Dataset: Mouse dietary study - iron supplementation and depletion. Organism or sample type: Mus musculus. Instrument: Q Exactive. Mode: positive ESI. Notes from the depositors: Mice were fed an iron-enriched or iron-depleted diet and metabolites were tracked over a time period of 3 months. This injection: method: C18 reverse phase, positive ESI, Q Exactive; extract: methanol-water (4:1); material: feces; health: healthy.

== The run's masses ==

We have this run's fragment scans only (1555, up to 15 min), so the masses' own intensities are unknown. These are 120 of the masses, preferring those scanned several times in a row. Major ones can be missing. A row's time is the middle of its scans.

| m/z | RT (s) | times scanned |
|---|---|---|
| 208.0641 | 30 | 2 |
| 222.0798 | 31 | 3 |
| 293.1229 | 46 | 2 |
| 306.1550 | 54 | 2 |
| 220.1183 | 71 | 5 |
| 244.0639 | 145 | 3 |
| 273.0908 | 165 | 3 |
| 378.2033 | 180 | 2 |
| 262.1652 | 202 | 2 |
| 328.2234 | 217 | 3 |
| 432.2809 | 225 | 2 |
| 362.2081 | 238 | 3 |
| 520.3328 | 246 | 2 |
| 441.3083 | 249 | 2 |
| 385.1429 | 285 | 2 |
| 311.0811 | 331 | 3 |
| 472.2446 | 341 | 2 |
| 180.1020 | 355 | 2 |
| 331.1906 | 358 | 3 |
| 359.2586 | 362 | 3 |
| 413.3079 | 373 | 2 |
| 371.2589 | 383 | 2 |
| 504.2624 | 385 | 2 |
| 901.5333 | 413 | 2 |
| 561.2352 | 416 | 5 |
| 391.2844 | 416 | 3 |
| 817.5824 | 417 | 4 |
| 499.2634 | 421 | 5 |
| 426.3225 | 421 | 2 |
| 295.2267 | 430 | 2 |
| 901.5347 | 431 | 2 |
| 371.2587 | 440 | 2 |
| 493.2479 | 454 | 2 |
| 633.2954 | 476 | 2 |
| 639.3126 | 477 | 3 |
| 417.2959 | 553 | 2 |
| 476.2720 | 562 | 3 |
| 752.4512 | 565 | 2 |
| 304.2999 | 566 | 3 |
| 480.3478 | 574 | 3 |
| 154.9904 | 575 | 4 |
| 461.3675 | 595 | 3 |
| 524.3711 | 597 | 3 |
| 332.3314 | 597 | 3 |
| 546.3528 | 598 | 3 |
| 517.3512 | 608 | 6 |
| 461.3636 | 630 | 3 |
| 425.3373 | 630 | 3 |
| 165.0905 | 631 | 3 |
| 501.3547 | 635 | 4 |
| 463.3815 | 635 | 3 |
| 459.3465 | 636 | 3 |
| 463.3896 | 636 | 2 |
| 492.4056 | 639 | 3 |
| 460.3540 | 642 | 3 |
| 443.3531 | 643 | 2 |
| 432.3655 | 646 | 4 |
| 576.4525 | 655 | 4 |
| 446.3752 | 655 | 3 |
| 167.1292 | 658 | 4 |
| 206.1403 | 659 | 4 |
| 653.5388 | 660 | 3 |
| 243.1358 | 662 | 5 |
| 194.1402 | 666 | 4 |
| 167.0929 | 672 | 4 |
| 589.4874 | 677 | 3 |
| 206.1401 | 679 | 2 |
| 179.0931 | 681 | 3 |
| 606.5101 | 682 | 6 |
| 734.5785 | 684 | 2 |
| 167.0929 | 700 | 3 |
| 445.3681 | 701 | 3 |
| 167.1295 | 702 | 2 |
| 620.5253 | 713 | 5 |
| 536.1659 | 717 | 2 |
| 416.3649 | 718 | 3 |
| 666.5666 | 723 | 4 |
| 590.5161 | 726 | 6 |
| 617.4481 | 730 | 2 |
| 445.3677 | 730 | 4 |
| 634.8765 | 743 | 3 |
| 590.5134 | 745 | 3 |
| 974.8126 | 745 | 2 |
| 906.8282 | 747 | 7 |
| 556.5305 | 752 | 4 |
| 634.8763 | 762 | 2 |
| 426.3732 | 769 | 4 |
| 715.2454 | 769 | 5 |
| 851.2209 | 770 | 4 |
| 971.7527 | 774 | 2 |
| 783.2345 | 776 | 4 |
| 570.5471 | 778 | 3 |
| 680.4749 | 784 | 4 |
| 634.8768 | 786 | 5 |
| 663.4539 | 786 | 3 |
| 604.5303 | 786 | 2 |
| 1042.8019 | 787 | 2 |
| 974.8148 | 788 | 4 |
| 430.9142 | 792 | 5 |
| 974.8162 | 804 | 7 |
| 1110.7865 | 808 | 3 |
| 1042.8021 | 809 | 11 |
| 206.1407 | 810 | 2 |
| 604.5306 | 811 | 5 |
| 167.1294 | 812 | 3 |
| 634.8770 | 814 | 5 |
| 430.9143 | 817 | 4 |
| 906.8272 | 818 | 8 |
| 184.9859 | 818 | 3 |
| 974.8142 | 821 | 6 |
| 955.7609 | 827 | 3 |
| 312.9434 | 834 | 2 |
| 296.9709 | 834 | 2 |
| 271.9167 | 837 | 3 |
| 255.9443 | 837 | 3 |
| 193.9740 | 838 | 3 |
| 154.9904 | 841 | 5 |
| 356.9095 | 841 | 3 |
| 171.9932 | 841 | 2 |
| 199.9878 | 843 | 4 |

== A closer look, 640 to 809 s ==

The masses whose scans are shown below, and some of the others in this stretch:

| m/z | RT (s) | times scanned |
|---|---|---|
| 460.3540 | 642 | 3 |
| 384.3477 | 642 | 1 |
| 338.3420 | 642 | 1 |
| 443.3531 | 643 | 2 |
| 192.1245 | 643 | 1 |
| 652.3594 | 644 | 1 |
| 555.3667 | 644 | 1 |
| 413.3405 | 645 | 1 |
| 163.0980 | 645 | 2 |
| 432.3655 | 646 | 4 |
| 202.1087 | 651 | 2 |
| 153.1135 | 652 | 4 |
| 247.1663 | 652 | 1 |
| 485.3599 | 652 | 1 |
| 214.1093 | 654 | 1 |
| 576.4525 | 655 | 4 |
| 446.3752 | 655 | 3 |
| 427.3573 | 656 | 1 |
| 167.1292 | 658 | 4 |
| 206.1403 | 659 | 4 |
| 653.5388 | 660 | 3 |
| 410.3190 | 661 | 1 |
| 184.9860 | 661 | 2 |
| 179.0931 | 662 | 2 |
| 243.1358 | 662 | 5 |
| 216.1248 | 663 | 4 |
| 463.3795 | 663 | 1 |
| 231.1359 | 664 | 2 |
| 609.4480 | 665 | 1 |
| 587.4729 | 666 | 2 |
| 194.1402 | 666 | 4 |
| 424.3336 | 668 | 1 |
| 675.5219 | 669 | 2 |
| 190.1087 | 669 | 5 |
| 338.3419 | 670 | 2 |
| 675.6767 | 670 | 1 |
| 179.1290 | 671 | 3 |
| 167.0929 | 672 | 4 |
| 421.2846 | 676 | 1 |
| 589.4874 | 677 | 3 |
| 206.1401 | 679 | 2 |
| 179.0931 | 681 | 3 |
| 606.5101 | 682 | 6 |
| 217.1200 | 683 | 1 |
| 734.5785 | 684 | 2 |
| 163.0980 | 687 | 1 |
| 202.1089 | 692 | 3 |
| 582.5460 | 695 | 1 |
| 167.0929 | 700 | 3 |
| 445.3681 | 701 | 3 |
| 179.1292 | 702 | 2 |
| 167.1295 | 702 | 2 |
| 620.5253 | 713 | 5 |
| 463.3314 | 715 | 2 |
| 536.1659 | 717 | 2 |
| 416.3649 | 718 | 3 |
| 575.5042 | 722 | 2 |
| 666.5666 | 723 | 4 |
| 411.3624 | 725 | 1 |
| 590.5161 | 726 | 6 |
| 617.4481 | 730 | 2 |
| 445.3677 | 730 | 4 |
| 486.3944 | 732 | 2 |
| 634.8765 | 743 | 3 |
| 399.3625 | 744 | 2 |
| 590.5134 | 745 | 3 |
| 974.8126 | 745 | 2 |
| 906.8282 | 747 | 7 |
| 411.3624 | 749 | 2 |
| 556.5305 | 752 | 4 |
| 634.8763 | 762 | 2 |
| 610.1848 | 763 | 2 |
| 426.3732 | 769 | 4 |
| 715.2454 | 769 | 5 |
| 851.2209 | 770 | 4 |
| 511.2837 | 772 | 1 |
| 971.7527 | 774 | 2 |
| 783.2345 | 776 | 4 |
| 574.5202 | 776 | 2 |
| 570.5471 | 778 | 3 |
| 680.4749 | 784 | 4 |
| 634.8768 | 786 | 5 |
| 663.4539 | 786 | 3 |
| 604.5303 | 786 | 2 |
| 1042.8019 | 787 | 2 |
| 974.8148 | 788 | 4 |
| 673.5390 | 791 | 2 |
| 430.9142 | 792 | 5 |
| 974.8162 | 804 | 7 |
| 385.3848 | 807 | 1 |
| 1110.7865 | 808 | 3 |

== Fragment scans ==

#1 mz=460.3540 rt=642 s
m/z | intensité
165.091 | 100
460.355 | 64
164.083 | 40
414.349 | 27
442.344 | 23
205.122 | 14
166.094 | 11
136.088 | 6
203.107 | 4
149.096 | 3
Level 4: C27H45N3O3 | [M+H]+.
Fragment ions: 460.355 precursor; 442.344 C27H44N3O2+; 414.349 C26H44N3O+; 205.122 C13H17O2+; 165.091 C10H13O2+; 164.083 C10H12O2+•

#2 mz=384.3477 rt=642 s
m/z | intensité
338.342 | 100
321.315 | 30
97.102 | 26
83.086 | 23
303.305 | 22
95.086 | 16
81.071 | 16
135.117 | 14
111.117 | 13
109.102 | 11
Ion C23H46NO3+, likely [M+H]+ of C23H45NO3; structure open.
Candidates for C23H45NO3 [M+H]+, with the chance of each: 23-amino-23-oxotricosanoic acid, NC(=O)CCCCCCCCCCCCCCCCCCCCCC(=O)O 0.14; not listed 0.86
Fragment ions: 338.342 C22H44NO+; 321.315 C22H41O+; 303.305 C22H39+; 135.117 C10H15+; 111.117 C8H15+; 109.102 C8H13+; 97.102 C7H13+; 95.086 C7H11+; 83.086 C6H11+; 81.071 C6H9+

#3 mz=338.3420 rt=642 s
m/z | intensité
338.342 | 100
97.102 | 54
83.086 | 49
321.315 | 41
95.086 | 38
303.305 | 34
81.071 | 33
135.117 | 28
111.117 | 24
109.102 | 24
Ion formula C22H44NO+; adduct and structure open. Class: Fatty Acyls.
Fragment ions: 338.342 precursor; 321.315 C22H41O+; 303.305 C22H39+; 135.117 C10H15+; 111.117 C8H15+; 109.102 C8H13+; 97.102 C7H13+; 95.086 C7H11+; 83.086 C6H11+; 81.071 C6H9+

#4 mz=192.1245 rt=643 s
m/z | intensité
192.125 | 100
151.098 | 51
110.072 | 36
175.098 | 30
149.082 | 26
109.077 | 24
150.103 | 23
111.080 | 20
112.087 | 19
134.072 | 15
Ion formula C9H14N5+; adduct and structure open.
Fragment ions: 192.125 precursor; 175.098 C9H11N4+; 151.098 C7H11N4+; 150.103 C8H12N3+; 149.082 C7H9N4+; 134.072 C7H8N3+; 112.087 C5H10N3+; 110.072 C5H8N3+; 109.077 C6H9N2+

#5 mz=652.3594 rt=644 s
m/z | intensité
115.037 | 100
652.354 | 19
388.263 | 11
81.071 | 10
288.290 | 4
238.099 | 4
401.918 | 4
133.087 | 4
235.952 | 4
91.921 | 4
Small ions: 81.071 C6H9+. Candidate ion formulas, none certain: C32H56NNaO9P+, score 0.38.

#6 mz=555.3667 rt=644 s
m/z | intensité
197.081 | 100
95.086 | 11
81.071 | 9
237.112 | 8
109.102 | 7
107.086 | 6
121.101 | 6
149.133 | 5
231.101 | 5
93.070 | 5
Ion formula C34H51O6+; adduct and structure open.
Fragment ions: 231.101 C14H15O3+; 197.081 C10H13O4+; 149.133 C11H17+; 121.101 C9H13+; 109.102 C8H13+; 107.086 C8H11+; 95.086 C7H11+; 93.070 C7H9+; 81.071 C6H9+

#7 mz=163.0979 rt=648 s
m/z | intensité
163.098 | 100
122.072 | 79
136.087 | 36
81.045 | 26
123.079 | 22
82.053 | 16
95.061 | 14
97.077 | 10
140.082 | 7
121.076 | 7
Ion formula C8H11N4+; adduct and structure open.
Fragment ions: 163.098 precursor; 136.087 C7H10N3+; 123.079 C6H9N3+•; 122.072 C6H8N3+; 121.076 C7H9N2+; 97.077 C5H9N2+; 95.061 C5H7N2+; 81.045 C4H5N2+

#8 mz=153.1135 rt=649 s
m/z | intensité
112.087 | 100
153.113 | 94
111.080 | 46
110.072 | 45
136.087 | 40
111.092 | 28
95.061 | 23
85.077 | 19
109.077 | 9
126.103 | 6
Ion formula C7H13N4+; adduct and structure open.
Fragment ions: 153.113 precursor; 136.087 C7H10N3+; 126.103 C6H12N3+; 112.087 C5H10N3+; 111.092 C6H11N2+; 110.072 C5H8N3+; 109.077 C6H9N2+; 95.061 C5H7N2+; 85.077 C4H9N2+

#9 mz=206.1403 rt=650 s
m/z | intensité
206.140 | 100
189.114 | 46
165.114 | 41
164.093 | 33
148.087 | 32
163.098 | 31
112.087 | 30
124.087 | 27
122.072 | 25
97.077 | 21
Ion formula C10H16N5+; adduct and structure open.
Fragment ions: 206.140 precursor; 189.114 C10H13N4+; 165.114 C8H13N4+; 164.093 C7H10N5+; 163.098 C8H11N4+; 148.087 C8H10N3+; 124.087 C6H10N3+; 122.072 C6H8N3+; 112.087 C5H10N3+; 97.077 C5H9N2+

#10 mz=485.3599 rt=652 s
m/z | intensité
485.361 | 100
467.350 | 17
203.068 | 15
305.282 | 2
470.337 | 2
Ion C29H50NaO4+, likely [M+Na]+ of C29H50O4; structure open.
Candidates for C29H50O4 [M+Na]+, with the chance of each: CC1=C(CCC(C)(O)CCCC(C)CCCC(C)CCCC(C)C)C(=O)C2(C)OC2(C)C1=O 0.12; CC1=C(C)C(=O)C2(CCC(C)(O)CCCC(C)CCCC(C)CCCC(C)C)OC2(C)C1=O 0.08; CC1=C(C)C(=O)C(CCC(C)(O)CCCC(C)CCCC(C)CCCC(C)CO)=C(C)C1=O 0.07; CC1=C(C)C2(O)OC(C)(CCCC(C)CCCC(C)CCCC(C)CO)CCC2=C(C)C1=O (in silico) 0.03; not listed 0.70
Fragment ions: 485.361 precursor; 470.337 C28H47NaO4+•; 467.350 C29H48NaO3+; 305.282 C19H38NaO+; 203.068 C10H12NaO3+

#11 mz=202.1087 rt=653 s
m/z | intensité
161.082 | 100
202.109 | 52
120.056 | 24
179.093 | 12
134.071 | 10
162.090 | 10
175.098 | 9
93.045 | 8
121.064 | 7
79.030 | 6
Ion formula C10H12N5+; adduct and structure open.
Fragment ions: 202.109 precursor; 175.098 C9H11N4+; 161.082 C8H9N4+; 134.071 C7H8N3+; 120.056 C6H6N3+; 93.045 C5H5N2+; 79.030 C4H3N2+

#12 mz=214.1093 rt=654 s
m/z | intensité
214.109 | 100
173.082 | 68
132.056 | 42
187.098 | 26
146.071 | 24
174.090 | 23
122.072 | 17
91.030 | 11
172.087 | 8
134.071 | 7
Ion formula C11H12N5+; adduct and structure open.
Fragment ions: 214.109 precursor; 187.098 C10H11N4+; 174.090 C9H10N4+•; 173.082 C9H9N4+; 172.087 C10H10N3+; 146.071 C8H8N3+; 134.071 C7H8N3+; 132.056 C7H6N3+; 122.072 C6H8N3+; 91.030 C5H3N2+

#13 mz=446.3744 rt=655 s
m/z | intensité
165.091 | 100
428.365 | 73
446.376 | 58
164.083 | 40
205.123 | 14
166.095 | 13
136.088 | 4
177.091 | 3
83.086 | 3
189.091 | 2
The ion is best explained as C27H48N3O2+.
Fragment ions: 446.376 precursor; 428.365 C27H46N3O+; 205.123 C13H17O2+; 165.091 C10H13O2+; 164.083 C10H12O2+•

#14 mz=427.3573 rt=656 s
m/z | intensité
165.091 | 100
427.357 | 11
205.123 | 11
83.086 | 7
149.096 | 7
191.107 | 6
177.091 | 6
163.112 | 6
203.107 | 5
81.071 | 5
Ion formula C29H47O2+; adduct and structure open. Class: Prenol lipids.
Fragment ions: 427.357 precursor; 205.123 C13H17O2+; 203.107 C13H15O2+; 191.107 C12H15O2+; 177.091 C11H13O2+; 165.091 C10H13O2+; 163.112 C11H15O+; 149.096 C10H13O+; 83.086 C6H11+; 81.071 C6H9+

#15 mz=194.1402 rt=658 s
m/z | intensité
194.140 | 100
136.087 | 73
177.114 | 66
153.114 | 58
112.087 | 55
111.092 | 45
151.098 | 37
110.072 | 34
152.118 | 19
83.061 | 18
Ion formula C9H16N5+; adduct and structure open.
Fragment ions: 194.140 precursor; 153.114 C7H13N4+; 152.118 C8H14N3+; 151.098 C7H11N4+; 136.087 C7H10N3+; 112.087 C5H10N3+; 111.092 C6H11N2+; 110.072 C5H8N3+; 83.061 C4H7N2+

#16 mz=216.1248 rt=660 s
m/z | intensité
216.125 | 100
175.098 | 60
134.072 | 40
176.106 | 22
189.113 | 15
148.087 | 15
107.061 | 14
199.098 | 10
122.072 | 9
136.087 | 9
Ion formula C11H14N5+; adduct and structure open.
Fragment ions: 216.125 precursor; 199.098 C11H11N4+; 189.113 C10H13N4+; 176.106 C9H12N4+•; 175.098 C9H11N4+; 148.087 C8H10N3+; 136.087 C7H10N3+; 134.072 C7H8N3+; 122.072 C6H8N3+; 107.061 C6H7N2+

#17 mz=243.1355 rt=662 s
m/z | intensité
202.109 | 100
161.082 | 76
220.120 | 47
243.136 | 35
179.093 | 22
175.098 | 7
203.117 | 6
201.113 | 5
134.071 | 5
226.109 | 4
Ion formula C12H15N6+; adduct and structure open. Another ion of the same compound would help confirm this.
Fragment ions: 243.136 precursor; 226.109 C12H12N5+; 202.109 C10H12N5+; 201.113 C11H13N4+; 175.098 C9H11N4+; 161.082 C8H9N4+; 134.071 C7H8N3+

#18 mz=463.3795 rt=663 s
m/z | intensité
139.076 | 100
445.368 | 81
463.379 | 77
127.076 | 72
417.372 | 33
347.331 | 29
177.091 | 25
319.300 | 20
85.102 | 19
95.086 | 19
Ion formula C29H51O4+; adduct and structure open.
Fragment ions: 463.379 precursor; 445.368 C29H49O3+; 417.372 C28H49O2+; 347.331 C24H43O+; 319.300 C22H39O+; 177.091 C11H13O2+; 139.076 C8H11O2+; 127.076 C7H11O2+; 95.086 C7H11+; 85.102 C6H13+

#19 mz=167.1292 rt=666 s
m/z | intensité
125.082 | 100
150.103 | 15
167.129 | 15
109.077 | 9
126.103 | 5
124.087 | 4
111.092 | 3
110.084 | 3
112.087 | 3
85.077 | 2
Ion C8H15N4+, likely [M+H]+ of C8H14N4; structure open.
Fragment ions: 167.129 precursor; 150.103 C8H12N3+; 126.103 C6H12N3+; 125.082 C5H9N4+; 124.087 C6H10N3+; 109.077 C6H9N2+

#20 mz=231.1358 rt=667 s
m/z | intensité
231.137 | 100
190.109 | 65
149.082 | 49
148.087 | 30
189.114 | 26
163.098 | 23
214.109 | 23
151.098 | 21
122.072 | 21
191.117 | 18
Ion formula C11H15N6+; adduct and structure open. Another ion of the same compound would help confirm this.
Fragment ions: 231.137 precursor; 214.109 C11H12N5+; 191.117 C9H13N5+•; 190.109 C9H12N5+; 189.114 C10H13N4+; 163.098 C8H11N4+; 151.098 C7H11N4+; 149.082 C7H9N4+; 148.087 C8H10N3+; 122.072 C6H8N3+

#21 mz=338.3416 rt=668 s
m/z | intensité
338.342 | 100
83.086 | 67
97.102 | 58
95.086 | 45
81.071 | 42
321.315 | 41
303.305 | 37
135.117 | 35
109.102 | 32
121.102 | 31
Ion formula C22H44NO+; adduct and structure open. Class: Fatty Acyls. Possibly formed in the source.
Fragment ions: 338.342 precursor; 321.315 C22H41O+; 303.305 C22H39+; 135.117 C10H15+; 121.102 C9H13+; 109.102 C8H13+; 97.102 C7H13+; 95.086 C7H11+; 83.086 C6H11+; 81.071 C6H9+

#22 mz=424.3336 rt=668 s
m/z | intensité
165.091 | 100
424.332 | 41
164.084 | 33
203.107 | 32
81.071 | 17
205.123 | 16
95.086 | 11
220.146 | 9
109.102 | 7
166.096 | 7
The ion is best explained as C29H44O2+.
Fragment ions: 424.332 precursor; 205.123 C13H17O2+; 203.107 C13H15O2+; 165.091 C10H13O2+; 164.084 C10H12O2+•; 109.102 C8H13+; 95.086 C7H11+; 81.071 C6H9+

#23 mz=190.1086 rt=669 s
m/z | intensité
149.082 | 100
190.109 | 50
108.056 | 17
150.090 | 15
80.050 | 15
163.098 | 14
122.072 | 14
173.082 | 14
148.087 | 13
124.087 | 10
Ion formula C9H12N5+; adduct and structure open.
Fragment ions: 190.109 precursor; 173.082 C9H9N4+; 163.098 C8H11N4+; 150.090 C7H10N4+•; 149.082 C7H9N4+; 148.087 C8H10N3+; 124.087 C6H10N3+; 122.072 C6H8N3+; 108.056 C5H6N3+; 80.050 C5H6N+

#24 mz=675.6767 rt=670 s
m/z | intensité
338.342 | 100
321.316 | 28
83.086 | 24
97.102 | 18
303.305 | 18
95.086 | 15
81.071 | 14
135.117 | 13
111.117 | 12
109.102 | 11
Ion formula C44H87N2O2+; adduct and structure open. Class: Fatty Acyls.
Fragment ions: 338.342 C22H44NO+; 321.316 C22H41O+; 303.305 C22H39+; 135.117 C10H15+; 111.117 C8H15+; 109.102 C8H13+; 97.102 C7H13+; 95.086 C7H11+; 83.086 C6H11+; 81.071 C6H9+

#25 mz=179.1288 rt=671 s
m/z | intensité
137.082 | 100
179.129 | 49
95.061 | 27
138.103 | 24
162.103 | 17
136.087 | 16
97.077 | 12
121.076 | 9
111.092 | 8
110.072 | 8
Ion formula C9H15N4+; adduct and structure open.
Fragment ions: 179.129 precursor; 162.103 C9H12N3+; 138.103 C7H12N3+; 137.082 C6H9N4+; 136.087 C7H10N3+; 121.076 C7H9N2+; 111.092 C6H11N2+; 110.072 C5H8N3+; 97.077 C5H9N2+; 95.061 C5H7N2+

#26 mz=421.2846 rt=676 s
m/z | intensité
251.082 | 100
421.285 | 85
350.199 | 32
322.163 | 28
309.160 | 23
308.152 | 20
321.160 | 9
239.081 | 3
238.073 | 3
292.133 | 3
Ion C27H37N2O2+, likely [M+H]+ of C27H36N2O2; structure open. Class: Anthracenes.
Candidates for C27H36N2O2 [M+H]+, with the chance of each: 1-(2-ethylhexylamino)-4-(pentylamino)anthracene-9,10-dione, CCCCCNc1ccc(NCC(CC)CCCC)c2c1C(=O)c1ccccc1C2=O 0.10; CCCCCCCCNc1ccc(NCCCCC)c2c1C(=O)c1ccccc1C2=O (in silico) 0.09; CCCCC(CC)CNc1ccc(NCCC(C)C)c2c1C(=O)c1ccccc1C2=O 0.09; not listed 0.72
Fragment ions: 421.285 precursor; 350.199 C22H26N2O2+•; 321.160 C20H21N2O2+; 309.160 C19H21N2O2+; 308.152 C19H20N2O2+•; 251.082 C15H11N2O2+

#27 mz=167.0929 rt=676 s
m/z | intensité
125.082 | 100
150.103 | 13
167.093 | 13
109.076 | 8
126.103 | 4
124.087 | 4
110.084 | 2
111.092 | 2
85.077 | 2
Ion C7H11N4O+, likely [M+H]+ of C7H10N4O; structure open. Class: Organonitrogen compounds.
Candidates for C7H10N4O [M+H]+, with the chance of each: CC(=O)Nc1nc(C)nc(C)n1 (in silico) 0.06; CC(=O)Nc1nnc(C)c(C)n1 (in silico) 0.05; N-[6-(methylamino)pyrimidin-4-yl]acetamide, CNc1cc(NC(C)=O)ncn1 0.04; not listed 0.85
Fragment ions: 167.093 precursor; 125.082 C5H9N4+; 109.076 C6H9N2+

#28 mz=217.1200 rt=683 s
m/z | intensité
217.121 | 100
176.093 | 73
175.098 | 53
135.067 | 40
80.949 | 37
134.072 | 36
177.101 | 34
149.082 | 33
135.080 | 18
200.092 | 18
Tentative composition C10H13N6+. The call may need more than this one scan.
Fragment ions: 217.121 precursor; 177.101 C8H11N5+•; 176.093 C8H10N5+; 175.098 C9H11N4+; 149.082 C7H9N4+; 135.080 C7H9N3+•; 135.067 C6H7N4+; 134.072 C7H8N3+

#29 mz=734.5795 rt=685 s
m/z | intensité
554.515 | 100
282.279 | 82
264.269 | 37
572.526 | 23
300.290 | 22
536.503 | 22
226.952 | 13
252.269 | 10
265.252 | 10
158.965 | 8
Ion C40H80NO10+, likely [M+H]+ of C40H79NO10; structure open. Class: Sphingolipids.
Fragment ions: 572.526 C34H70NO5+; 554.515 C34H68NO4+; 536.503 C34H66NO3+; 300.290 C18H38NO2+; 282.279 C18H36NO+; 265.252 C18H33O+; 264.269 C18H34N+; 252.269 C17H34N+

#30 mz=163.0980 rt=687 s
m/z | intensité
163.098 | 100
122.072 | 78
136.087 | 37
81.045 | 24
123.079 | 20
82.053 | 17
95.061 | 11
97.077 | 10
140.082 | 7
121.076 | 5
Ion formula C8H11N4+; adduct and structure open.
Fragment ions: 163.098 precursor; 136.087 C7H10N3+; 123.079 C6H9N3+•; 122.072 C6H8N3+; 121.076 C7H9N2+; 97.077 C5H9N2+; 95.061 C5H7N2+; 81.045 C4H5N2+

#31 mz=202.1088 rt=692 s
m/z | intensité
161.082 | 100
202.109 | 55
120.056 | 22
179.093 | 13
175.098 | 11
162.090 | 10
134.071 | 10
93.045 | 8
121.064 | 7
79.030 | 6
Ion formula C10H12N5+; adduct and structure open.
Fragment ions: 202.109 precursor; 175.098 C9H11N4+; 161.082 C8H9N4+; 134.071 C7H8N3+; 120.056 C6H6N3+; 93.045 C5H5N2+; 79.030 C4H3N2+

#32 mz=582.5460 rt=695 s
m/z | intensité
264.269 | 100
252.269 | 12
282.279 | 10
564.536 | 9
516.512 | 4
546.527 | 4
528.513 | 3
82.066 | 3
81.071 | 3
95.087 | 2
[M+H]+ of Cer 36:1;O3, C36H71NO4.
Fragment ions: 564.536 C36H70NO3+; 282.279 C18H36NO+; 264.269 C18H34N+; 252.269 C17H34N+

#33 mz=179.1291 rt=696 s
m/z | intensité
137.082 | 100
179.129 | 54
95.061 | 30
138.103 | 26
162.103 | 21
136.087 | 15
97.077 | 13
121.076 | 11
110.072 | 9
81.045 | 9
Ion formula C9H15N4+; adduct and structure open.
Fragment ions: 179.129 precursor; 162.103 C9H12N3+; 138.103 C7H12N3+; 137.082 C6H9N4+; 136.087 C7H10N3+; 121.076 C7H9N2+; 110.072 C5H8N3+; 97.077 C5H9N2+; 95.061 C5H7N2+; 81.045 C4H5N2+

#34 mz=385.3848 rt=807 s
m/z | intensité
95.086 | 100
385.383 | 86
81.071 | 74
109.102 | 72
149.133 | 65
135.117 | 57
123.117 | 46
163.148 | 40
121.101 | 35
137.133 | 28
Tentative composition C28H49+.
Candidates, with the chance of each: Campestanol, CC(C)C(C)CCC(C)C1CCC2C3CCC4CC(O)CCC4(C)C3CCC12C as [M+H-H2O]+ 0.27; CC(CCCC(C)(C)C)C1CCC2C3CCC4CC(O)CCC4(C)C3CCC12C as [M+H-H2O]+ 0.07; CC(C)CCCC(C)C1CCC2C3CCC4(C)C=CCCC4(C)C3CCC12C as [M+H]+ 0.03; not listed 0.63
Fragment ions: 385.383 precursor; 163.148 C12H19+; 149.133 C11H17+; 137.133 C10H17+; 135.117 C10H15+; 123.117 C9H15+; 121.101 C9H13+; 109.102 C8H13+; 95.086 C7H11+; 81.071 C6H9+

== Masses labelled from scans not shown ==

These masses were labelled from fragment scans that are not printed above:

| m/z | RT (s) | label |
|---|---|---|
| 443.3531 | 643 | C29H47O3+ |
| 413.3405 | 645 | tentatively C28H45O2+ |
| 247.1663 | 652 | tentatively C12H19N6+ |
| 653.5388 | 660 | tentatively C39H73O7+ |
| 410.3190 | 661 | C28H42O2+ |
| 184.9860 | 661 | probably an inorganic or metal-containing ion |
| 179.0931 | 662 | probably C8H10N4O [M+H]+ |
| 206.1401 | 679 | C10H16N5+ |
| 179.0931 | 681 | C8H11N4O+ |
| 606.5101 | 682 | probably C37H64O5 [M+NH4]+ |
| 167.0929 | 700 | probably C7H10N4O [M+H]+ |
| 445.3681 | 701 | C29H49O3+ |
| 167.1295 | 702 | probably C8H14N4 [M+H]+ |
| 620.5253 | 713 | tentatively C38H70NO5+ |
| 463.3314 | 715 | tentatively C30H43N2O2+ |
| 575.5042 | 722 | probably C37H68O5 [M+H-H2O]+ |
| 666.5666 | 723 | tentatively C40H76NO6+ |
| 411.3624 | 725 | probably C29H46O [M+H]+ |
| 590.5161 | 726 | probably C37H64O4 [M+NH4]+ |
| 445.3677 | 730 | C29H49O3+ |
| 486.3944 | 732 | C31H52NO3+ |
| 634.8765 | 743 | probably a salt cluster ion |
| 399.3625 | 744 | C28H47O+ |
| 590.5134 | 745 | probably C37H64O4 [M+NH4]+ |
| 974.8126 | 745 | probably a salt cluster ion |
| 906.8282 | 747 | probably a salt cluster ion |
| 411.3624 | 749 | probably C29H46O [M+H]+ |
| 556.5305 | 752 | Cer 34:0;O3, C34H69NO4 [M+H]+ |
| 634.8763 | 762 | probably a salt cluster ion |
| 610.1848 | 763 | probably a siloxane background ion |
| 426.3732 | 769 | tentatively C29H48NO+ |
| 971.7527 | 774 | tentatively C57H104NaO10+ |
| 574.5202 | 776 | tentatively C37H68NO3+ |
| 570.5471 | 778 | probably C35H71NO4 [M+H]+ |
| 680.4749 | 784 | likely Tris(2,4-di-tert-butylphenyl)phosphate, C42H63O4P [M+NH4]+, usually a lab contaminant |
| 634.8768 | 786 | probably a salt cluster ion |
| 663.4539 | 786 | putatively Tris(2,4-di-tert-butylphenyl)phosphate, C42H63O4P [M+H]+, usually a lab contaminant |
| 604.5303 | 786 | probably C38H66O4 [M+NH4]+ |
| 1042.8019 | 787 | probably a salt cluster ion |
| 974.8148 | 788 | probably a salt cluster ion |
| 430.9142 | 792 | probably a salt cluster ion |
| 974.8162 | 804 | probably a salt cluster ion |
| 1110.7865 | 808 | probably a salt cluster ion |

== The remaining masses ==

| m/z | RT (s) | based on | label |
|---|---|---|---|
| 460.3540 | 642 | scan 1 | probably C27H45N3O3 [M+H]+ |
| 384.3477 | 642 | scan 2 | probably C23H45NO3 [M+H]+ |
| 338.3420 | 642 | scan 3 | C22H44NO+ |
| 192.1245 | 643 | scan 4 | C9H14N5+ |
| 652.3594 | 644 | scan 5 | unlabelled |
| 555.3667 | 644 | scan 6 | C34H51O6+ |
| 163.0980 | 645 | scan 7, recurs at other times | C8H11N4+ (perhaps background, or a peak's tail) |
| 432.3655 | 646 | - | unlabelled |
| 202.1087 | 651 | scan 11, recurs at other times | C10H12N5+ (perhaps background, or a peak's tail) |
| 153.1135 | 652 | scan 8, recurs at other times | C7H13N4+ (perhaps background, or a peak's tail) |
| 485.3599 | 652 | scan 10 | probably C29H50O4 [M+Na]+ |
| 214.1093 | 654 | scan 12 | C11H12N5+ |
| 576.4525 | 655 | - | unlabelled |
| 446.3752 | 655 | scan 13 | C27H48N3O2+ |
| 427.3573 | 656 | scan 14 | C29H47O2+ |
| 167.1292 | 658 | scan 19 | probably C8H14N4 [M+H]+ |
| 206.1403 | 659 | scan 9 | C10H16N5+ |
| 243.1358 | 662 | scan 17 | probably C12H15N6+ |
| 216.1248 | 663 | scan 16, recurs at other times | C11H14N5+ (perhaps background, or a peak's tail) |
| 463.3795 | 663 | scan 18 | C29H51O4+ |
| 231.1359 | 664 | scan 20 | probably C11H15N6+ |
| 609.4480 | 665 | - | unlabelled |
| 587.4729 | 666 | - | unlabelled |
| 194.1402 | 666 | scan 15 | C9H16N5+ |
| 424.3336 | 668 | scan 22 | C29H44O2+ |
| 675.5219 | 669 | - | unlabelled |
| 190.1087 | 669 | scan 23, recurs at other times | C9H12N5+ (perhaps background, or a peak's tail) |
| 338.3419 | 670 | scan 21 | C22H44NO+ |
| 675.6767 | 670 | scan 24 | C44H87N2O2+ |
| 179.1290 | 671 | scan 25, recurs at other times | C9H15N4+ (perhaps background, or a peak's tail) |
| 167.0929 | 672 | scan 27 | probably C7H10N4O [M+H]+ |
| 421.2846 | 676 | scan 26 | probably C27H36N2O2 [M+H]+ |
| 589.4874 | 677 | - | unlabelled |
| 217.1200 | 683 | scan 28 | tentatively C10H13N6+ |
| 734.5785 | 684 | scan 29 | probably C40H79NO10 [M+H]+ |
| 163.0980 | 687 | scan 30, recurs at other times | C8H11N4+ (perhaps background, or a peak's tail) |
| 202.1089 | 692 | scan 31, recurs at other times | C10H12N5+ (perhaps background, or a peak's tail) |
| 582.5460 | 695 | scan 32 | Cer 36:1;O3, C36H71NO4 [M+H]+ |
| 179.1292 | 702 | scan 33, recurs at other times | C9H15N4+ (perhaps background, or a peak's tail) |
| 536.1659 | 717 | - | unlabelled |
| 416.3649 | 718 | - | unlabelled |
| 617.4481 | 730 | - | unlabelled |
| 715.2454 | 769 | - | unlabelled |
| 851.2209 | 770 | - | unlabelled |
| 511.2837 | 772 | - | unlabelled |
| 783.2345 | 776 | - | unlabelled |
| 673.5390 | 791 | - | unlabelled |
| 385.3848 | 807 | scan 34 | tentatively C28H49+ |